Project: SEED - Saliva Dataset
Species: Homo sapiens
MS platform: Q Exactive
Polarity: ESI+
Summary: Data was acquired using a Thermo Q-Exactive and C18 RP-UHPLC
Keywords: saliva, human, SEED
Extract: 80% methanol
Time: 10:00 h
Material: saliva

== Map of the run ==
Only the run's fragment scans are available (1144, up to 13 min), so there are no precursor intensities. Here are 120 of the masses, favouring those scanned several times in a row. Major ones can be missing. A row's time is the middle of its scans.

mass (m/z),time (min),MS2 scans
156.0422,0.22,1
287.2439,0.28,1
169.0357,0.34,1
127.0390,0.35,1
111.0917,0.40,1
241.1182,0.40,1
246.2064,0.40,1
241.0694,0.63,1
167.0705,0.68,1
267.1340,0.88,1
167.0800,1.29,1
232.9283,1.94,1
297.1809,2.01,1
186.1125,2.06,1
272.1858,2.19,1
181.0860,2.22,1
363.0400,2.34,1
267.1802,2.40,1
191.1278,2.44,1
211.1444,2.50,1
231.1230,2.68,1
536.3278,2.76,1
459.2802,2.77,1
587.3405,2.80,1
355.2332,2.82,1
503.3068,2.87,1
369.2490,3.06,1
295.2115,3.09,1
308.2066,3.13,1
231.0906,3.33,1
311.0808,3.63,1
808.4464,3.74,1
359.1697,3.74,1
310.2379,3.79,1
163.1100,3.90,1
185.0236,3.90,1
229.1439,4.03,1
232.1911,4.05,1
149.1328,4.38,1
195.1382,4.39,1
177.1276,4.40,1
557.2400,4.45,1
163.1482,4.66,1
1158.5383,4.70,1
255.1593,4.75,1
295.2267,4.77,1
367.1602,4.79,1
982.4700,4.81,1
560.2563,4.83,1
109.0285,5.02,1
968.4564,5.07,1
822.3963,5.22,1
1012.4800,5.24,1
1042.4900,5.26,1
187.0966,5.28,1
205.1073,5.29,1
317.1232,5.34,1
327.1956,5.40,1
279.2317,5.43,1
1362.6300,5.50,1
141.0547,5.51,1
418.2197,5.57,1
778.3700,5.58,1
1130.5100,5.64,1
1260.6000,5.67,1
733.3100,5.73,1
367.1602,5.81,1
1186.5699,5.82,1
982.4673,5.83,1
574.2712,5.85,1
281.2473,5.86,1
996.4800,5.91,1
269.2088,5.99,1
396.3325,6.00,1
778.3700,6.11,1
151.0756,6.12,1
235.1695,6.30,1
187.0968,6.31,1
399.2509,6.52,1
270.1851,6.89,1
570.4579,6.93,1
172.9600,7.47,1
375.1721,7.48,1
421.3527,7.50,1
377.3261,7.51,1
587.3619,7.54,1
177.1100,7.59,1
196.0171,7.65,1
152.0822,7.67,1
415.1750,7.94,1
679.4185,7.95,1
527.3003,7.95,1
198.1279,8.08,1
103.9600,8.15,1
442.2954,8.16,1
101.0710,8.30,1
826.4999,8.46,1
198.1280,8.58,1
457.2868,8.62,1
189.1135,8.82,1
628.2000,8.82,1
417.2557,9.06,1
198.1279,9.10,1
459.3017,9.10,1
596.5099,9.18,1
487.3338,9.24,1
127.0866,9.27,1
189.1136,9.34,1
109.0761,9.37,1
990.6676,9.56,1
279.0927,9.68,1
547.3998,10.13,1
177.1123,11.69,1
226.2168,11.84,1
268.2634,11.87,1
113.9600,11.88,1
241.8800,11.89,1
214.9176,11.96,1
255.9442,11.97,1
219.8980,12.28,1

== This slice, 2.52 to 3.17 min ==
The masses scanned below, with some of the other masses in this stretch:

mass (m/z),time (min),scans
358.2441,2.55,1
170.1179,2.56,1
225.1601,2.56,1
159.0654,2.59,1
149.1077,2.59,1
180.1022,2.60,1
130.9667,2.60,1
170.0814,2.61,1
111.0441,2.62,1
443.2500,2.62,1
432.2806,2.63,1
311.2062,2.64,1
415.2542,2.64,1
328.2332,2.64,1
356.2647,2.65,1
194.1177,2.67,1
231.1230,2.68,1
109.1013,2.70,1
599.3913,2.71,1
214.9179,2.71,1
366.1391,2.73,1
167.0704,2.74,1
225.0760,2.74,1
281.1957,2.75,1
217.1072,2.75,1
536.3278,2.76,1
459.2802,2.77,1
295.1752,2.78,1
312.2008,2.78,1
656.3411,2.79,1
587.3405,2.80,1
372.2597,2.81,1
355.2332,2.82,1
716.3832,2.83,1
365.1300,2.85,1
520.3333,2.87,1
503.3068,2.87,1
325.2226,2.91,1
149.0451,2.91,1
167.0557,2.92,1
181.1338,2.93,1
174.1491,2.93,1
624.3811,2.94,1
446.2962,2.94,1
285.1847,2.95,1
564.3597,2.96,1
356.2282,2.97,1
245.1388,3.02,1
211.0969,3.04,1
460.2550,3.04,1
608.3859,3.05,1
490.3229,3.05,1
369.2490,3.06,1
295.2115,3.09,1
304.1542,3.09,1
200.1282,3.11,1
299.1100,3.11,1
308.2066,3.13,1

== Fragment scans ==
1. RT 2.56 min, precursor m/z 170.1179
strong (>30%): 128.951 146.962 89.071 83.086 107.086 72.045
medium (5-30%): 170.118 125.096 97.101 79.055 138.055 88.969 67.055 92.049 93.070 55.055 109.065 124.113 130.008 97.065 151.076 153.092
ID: Neutral losses: CH3NO to 125.096, C3H9NO2 to 79.055. Ion formula probably C9H16NO2+.

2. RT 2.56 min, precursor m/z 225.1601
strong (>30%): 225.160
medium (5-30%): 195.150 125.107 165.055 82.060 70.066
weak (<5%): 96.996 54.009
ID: Neutral losses: CH2O to 195.150. Likely formula C12H20N2O2 ([M+H]+, ion C12H21N2O2+).
Chance of each structure for C12H20N2O2 [M+H]+:
  0.07 1-(2,5-diethylimidazol-1-yl)-5-hydroxypentan-3-one, CCc1cnc(CC)n1CCC(=O)CCO
  0.03 CC(C)(C)OC(=O)N1C=CC2(CC1)CNC2 (in silico)
  0.90 none of these

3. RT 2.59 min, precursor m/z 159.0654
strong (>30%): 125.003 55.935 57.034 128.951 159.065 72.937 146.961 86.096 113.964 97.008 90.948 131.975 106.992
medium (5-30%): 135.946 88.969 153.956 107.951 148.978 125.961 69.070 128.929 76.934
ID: Low-mass fragments fit 69.070 C5H9+, 57.034 C3H5O+. No formula scored well. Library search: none.

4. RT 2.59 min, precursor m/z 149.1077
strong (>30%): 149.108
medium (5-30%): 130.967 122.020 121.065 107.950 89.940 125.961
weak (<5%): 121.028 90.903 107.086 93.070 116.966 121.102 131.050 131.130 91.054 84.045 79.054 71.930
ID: Low-mass fragments fit 121.102 C9H13+, 107.086 C8H11+, 93.070 C7H9+, 91.054 C7H7+, 79.054 C6H7+. Possible markers: 91.054 (benzyl or tropylium). No formula scored well. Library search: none.

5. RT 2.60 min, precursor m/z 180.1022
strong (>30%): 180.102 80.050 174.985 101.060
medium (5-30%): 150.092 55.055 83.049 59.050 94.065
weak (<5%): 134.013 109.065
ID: Neutral losses: CH2O to 150.092. Tentatively carboxybutylpyridinium, O=C(O)CCCC[n+]1ccccc1 (C10H14NO2, [M]+).
Chance of each structure for C10H14NO2 [M]+:
  0.70 carboxybutylpyridinium, O=C(O)CCCC[n+]1ccccc1
  0.30 none of these

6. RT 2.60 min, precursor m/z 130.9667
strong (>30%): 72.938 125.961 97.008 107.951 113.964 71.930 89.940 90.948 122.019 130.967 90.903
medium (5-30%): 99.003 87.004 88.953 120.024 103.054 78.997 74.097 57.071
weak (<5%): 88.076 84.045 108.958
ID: Likely iron adduct ion: FeC2H5NO2+.

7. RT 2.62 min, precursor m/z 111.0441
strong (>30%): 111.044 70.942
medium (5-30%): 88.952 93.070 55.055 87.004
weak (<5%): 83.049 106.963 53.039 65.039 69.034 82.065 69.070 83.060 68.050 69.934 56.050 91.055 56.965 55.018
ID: Likely formula C6H6O2 ([M+H]+, ion C6H7O2+).

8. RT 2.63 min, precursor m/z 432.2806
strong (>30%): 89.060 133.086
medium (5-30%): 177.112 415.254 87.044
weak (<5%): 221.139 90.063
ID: [M+NH4]+ of C18H38O10, probably Nonaethylene glycol, OCCOCCOCCOCCOCCOCCOCCOCCOCCO. Likely class: Organooxygen compounds.
Chance of each structure for C18H38O10 [M+NH4]+:
  0.88 Nonaethylene glycol, OCCOCCOCCOCCOCCOCCOCCOCCOCCO
  0.12 none of these

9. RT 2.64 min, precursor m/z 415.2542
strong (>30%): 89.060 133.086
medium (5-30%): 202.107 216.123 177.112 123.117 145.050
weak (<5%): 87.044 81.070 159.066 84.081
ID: Appears at about the same time as scan 8, and the two masses fit one molecule, C18H38O10, as [M+NH4]+ there and [M+H]+ here. [M+H]+ of C18H38O10, probably Nonaethylene glycol, OCCOCCOCCOCCOCCOCCOCCOCCOCCO. Likely class: Organooxygen compounds.
Chance of each structure for C18H38O10 [M+H]+:
  0.85 Nonaethylene glycol, OCCOCCOCCOCCOCCOCCOCCOCCOCCO
  0.15 none of these

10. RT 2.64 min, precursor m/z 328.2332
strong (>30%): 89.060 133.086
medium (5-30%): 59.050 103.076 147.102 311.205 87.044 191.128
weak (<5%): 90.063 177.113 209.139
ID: Tentatively COCCOCCOCCOCCOCCOCCOC (C14H30O7, [M+NH4]+). Likely class: Organooxygen compounds.
Chance of each structure for C14H30O7 [M+NH4]+:
  0.60 COCCOCCOCCOCCOCCOCCOC
  0.40 none of these

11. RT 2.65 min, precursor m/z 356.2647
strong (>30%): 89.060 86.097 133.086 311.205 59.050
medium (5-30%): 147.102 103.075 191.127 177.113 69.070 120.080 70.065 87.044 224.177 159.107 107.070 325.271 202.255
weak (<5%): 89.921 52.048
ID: Ion formula probably C16H38NO7+. Likely class: Organooxygen compounds.

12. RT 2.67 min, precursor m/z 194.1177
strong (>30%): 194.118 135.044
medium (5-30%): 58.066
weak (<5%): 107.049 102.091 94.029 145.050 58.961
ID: Neutral losses: C3H9N to 135.044. Tentatively (4-carboxyphenyl)methyl-trimethylazanium, C[N+](C)(C)Cc1ccc(C(=O)O)cc1 (C11H16NO2, [M]+).
Chance of each structure for C11H16NO2 [M]+:
  0.56 (4-carboxyphenyl)methyl-trimethylazanium, C[N+](C)(C)Cc1ccc(C(=O)O)cc1
  0.06 (3-carboxyphenyl)methyl-trimethylazanium, C[N+](C)(C)Cc1cccc(C(=O)O)c1
  0.38 none of these

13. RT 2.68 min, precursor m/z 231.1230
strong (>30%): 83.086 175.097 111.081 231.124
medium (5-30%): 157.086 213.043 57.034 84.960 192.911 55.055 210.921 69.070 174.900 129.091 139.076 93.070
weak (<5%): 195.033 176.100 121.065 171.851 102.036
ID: Neutral losses: C6H10O5 to 69.070. Likely formula C11H18O5 ([M+H]+, ion C11H19O5+).
Chance of each structure for C11H18O5 [M+H]+:
  0.29 8-(oxiran-2-ylmethoxy)-8-oxooctanoic acid, O=C(O)CCCCCCC(=O)OCC1CO1
  0.71 none of these

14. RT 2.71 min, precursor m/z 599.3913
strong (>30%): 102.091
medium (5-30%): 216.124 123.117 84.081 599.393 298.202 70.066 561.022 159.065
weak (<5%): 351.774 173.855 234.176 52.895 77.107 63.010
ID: Low-mass fragments fit 123.117 C9H15+, 102.091 C5H12NO+, 84.081 C5H10N+, 70.066 C4H8N+. Ranked ion formulas (unconfirmed): C31H55N2O9+, score 0.52. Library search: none.

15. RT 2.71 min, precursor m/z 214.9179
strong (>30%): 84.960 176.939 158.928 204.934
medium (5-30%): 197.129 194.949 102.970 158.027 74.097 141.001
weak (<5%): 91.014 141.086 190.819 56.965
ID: Reads as inorganic or metal-containing ion.

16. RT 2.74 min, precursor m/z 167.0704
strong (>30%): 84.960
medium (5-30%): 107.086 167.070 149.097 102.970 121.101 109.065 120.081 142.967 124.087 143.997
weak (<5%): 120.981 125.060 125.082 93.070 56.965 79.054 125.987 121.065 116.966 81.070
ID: Likely formula C9H10O3 ([M+H]+, ion C9H11O3+). Much of the strong signal is not assigned to this ion.

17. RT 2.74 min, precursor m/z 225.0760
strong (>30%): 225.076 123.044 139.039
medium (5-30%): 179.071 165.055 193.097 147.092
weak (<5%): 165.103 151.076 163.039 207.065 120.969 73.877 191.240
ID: Likely formula C11H12O5 ([M+H]+, ion C11H13O5+).

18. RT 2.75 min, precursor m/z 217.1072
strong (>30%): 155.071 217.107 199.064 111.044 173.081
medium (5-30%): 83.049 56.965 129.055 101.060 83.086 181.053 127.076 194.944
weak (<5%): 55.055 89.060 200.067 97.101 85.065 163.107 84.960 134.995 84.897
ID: Likely formula C10H16O5 ([M+H]+, ion C10H17O5+).
Chance of each structure:
  0.21 Lactone G (AA-DEG), O=C1CCCCC(=O)OCCOCCO1 as [M+H]+
  0.06 bis(2-hydroxyethyl) hexanedioate, O=C(CCCCC(=O)OCCO)OCCO as [M+H-H2O]+
  0.73 none of these

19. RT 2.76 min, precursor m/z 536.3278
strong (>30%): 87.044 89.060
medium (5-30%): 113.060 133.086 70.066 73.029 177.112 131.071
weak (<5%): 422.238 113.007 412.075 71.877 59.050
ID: Likely formula C22H46O13 ([M+NH4]+, ion C22H50NO13+).

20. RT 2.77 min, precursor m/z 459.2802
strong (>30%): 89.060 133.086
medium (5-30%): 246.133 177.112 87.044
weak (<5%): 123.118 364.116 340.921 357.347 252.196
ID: [M+H]+ of C20H42O11, probably decaethylene glycol, OCCOCCOCCOCCOCCOCCOCCOCCOCCOCCO. Likely class: Organooxygen compounds.
Chance of each structure for C20H42O11 [M+H]+:
  0.90 decaethylene glycol, OCCOCCOCCOCCOCCOCCOCCOCCOCCOCCO
  0.10 none of these

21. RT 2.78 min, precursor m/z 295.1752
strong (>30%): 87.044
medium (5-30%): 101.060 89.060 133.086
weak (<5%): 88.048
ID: Likely formula C13H26O7 ([M+H]+, ion C13H27O7+).

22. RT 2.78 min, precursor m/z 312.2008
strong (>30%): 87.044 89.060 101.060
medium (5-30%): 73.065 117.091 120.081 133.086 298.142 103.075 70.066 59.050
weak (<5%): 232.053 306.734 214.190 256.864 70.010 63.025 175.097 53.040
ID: Comes out with scan 21, and the two masses fit one molecule, C13H26O7, as [M+H]+ there and [M+NH4]+ here. So this ion is probably C13H30NO7+.
Chance of each structure for C13H26O7 [M+NH4]+:
  0.07 COCCOCCOCCOCCOCCC(=O)OC
  0.07 COCCOCCOCCOCCOCCOC(C)=O
  0.86 none of these

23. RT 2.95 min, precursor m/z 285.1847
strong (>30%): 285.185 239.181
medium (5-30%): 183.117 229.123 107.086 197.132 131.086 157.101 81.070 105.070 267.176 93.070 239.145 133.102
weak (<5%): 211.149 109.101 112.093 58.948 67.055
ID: The ion is C19H25O2+.

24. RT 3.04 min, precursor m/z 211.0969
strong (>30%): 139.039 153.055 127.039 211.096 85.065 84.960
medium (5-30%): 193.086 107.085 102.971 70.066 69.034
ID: Likely formula C11H14O4 ([M+H]+, ion C11H15O4+).

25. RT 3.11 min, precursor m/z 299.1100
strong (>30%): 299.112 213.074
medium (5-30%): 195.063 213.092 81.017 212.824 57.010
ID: The ion is C12H20NaO7+.

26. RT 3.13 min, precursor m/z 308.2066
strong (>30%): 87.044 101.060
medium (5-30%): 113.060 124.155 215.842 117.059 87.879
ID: Ion formula probably C14H30NO6+.

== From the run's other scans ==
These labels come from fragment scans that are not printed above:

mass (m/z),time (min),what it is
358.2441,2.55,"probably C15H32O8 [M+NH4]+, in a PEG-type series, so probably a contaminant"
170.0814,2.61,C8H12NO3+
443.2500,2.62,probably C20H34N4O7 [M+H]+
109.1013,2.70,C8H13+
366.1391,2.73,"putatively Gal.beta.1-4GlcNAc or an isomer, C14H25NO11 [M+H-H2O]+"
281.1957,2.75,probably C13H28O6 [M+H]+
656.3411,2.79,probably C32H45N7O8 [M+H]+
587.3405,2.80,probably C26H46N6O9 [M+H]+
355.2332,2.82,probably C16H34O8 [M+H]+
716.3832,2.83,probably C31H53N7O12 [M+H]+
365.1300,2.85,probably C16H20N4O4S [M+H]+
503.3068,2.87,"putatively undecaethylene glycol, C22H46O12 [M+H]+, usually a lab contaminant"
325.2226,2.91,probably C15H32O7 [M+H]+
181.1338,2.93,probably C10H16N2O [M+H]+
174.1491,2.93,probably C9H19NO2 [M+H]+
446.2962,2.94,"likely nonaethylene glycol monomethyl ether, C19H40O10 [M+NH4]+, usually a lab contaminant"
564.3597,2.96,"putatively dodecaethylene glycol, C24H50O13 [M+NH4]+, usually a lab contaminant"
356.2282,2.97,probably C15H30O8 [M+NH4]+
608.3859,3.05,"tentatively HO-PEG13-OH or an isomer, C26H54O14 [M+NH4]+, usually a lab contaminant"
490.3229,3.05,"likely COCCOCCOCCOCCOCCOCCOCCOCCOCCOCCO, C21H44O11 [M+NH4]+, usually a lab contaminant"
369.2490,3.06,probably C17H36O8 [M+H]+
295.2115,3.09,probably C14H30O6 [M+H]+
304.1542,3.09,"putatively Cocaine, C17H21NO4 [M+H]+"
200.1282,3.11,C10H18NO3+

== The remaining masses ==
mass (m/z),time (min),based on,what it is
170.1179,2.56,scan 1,tentatively C9H16NO2+
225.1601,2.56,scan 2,probably C12H20N2O2 [M+H]+
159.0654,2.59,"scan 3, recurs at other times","unassigned (perhaps background, or a peak's tail)"
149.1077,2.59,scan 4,unassigned
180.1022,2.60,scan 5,"tentatively carboxybutylpyridinium, C10H14NO2 [M]+"
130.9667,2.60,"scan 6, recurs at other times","probably an iron adduct ion (perhaps background, or a peak's tail)"
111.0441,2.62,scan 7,probably C6H6O2 [M+H]+
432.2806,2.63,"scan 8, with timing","probably [M+NH4]+ of the molecule that gives 415.2542 (likely Nonaethylene glycol), usually a lab contaminant"
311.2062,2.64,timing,"probably [M+H]+ of the molecule that gives 328.2332 (tentatively COCCOCCOCCOCCOCCOCCOC), usually a lab contaminant"
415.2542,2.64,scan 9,"likely Nonaethylene glycol, C18H38O10 [M+H]+, usually a lab contaminant"
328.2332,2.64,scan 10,"tentatively COCCOCCOCCOCCOCCOCCOC, C14H30O7 [M+NH4]+, usually a lab contaminant"
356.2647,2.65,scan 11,tentatively C16H38NO7+
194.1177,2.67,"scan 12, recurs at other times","tentatively (4-carboxyphenyl)methyl-trimethylazanium, C11H16NO2 [M]+, usually a lab contaminant (perhaps background, or a peak's tail)"
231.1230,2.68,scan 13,probably C11H18O5 [M+H]+
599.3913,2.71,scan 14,unassigned
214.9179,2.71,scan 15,probably an inorganic or metal-containing ion
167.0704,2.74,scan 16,probably C9H10O3 [M+H]+ (the spectrum may be mixed)
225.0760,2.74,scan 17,probably C11H12O5 [M+H]+
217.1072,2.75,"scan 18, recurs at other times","probably C10H16O5 [M+H]+ (perhaps background, or a peak's tail)"
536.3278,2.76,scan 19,probably C22H46O13 [M+NH4]+
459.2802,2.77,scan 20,"likely decaethylene glycol, C20H42O11 [M+H]+, usually a lab contaminant"
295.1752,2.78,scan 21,probably C13H26O7 [M+H]+
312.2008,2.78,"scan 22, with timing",probably [M+NH4]+ of the molecule that gives 295.1752 (C13H26O7)
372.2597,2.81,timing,probably [M+NH4]+ of the molecule that gives 355.2332 (C16H34O8)
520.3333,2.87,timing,"probably [M+NH4]+ of the molecule that gives 503.3068 (putatively undecaethylene glycol), usually a lab contaminant"
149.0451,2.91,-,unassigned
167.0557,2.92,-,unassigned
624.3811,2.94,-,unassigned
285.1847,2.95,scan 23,C19H25O2+
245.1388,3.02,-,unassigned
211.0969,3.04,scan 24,probably C11H14O4 [M+H]+
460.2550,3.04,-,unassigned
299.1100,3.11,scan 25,C12H20NaO7+
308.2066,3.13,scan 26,tentatively C14H30NO6+

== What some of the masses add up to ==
- At 2.64 min, 2 masses probably come from one molecule, likely Nonaethylene glycol (C18H38O10), usually a lab contaminant: 415.2542 [M+H]+ and 432.2806 [M+NH4]+.
- At 2.64 min, 2 masses probably come from one molecule, tentatively COCCOCCOCCOCCOCCOCCOC (C14H30O7), usually a lab contaminant: 328.2332 [M+NH4]+ and 311.2062 [M+H]+.
- At 2.78 min, 2 masses probably come from one molecule, C13H26O7: 295.1752 [M+H]+ and 312.2008 [M+NH4]+.
- At 2.82 min, 2 masses probably come from one molecule, C16H34O8: 355.2332 [M+H]+ and 372.2597 [M+NH4]+.
- At 2.87 min, 2 masses probably come from one molecule, putatively undecaethylene glycol (C22H46O12), usually a lab contaminant: 503.3068 [M+H]+ and 520.3333 [M+NH4]+.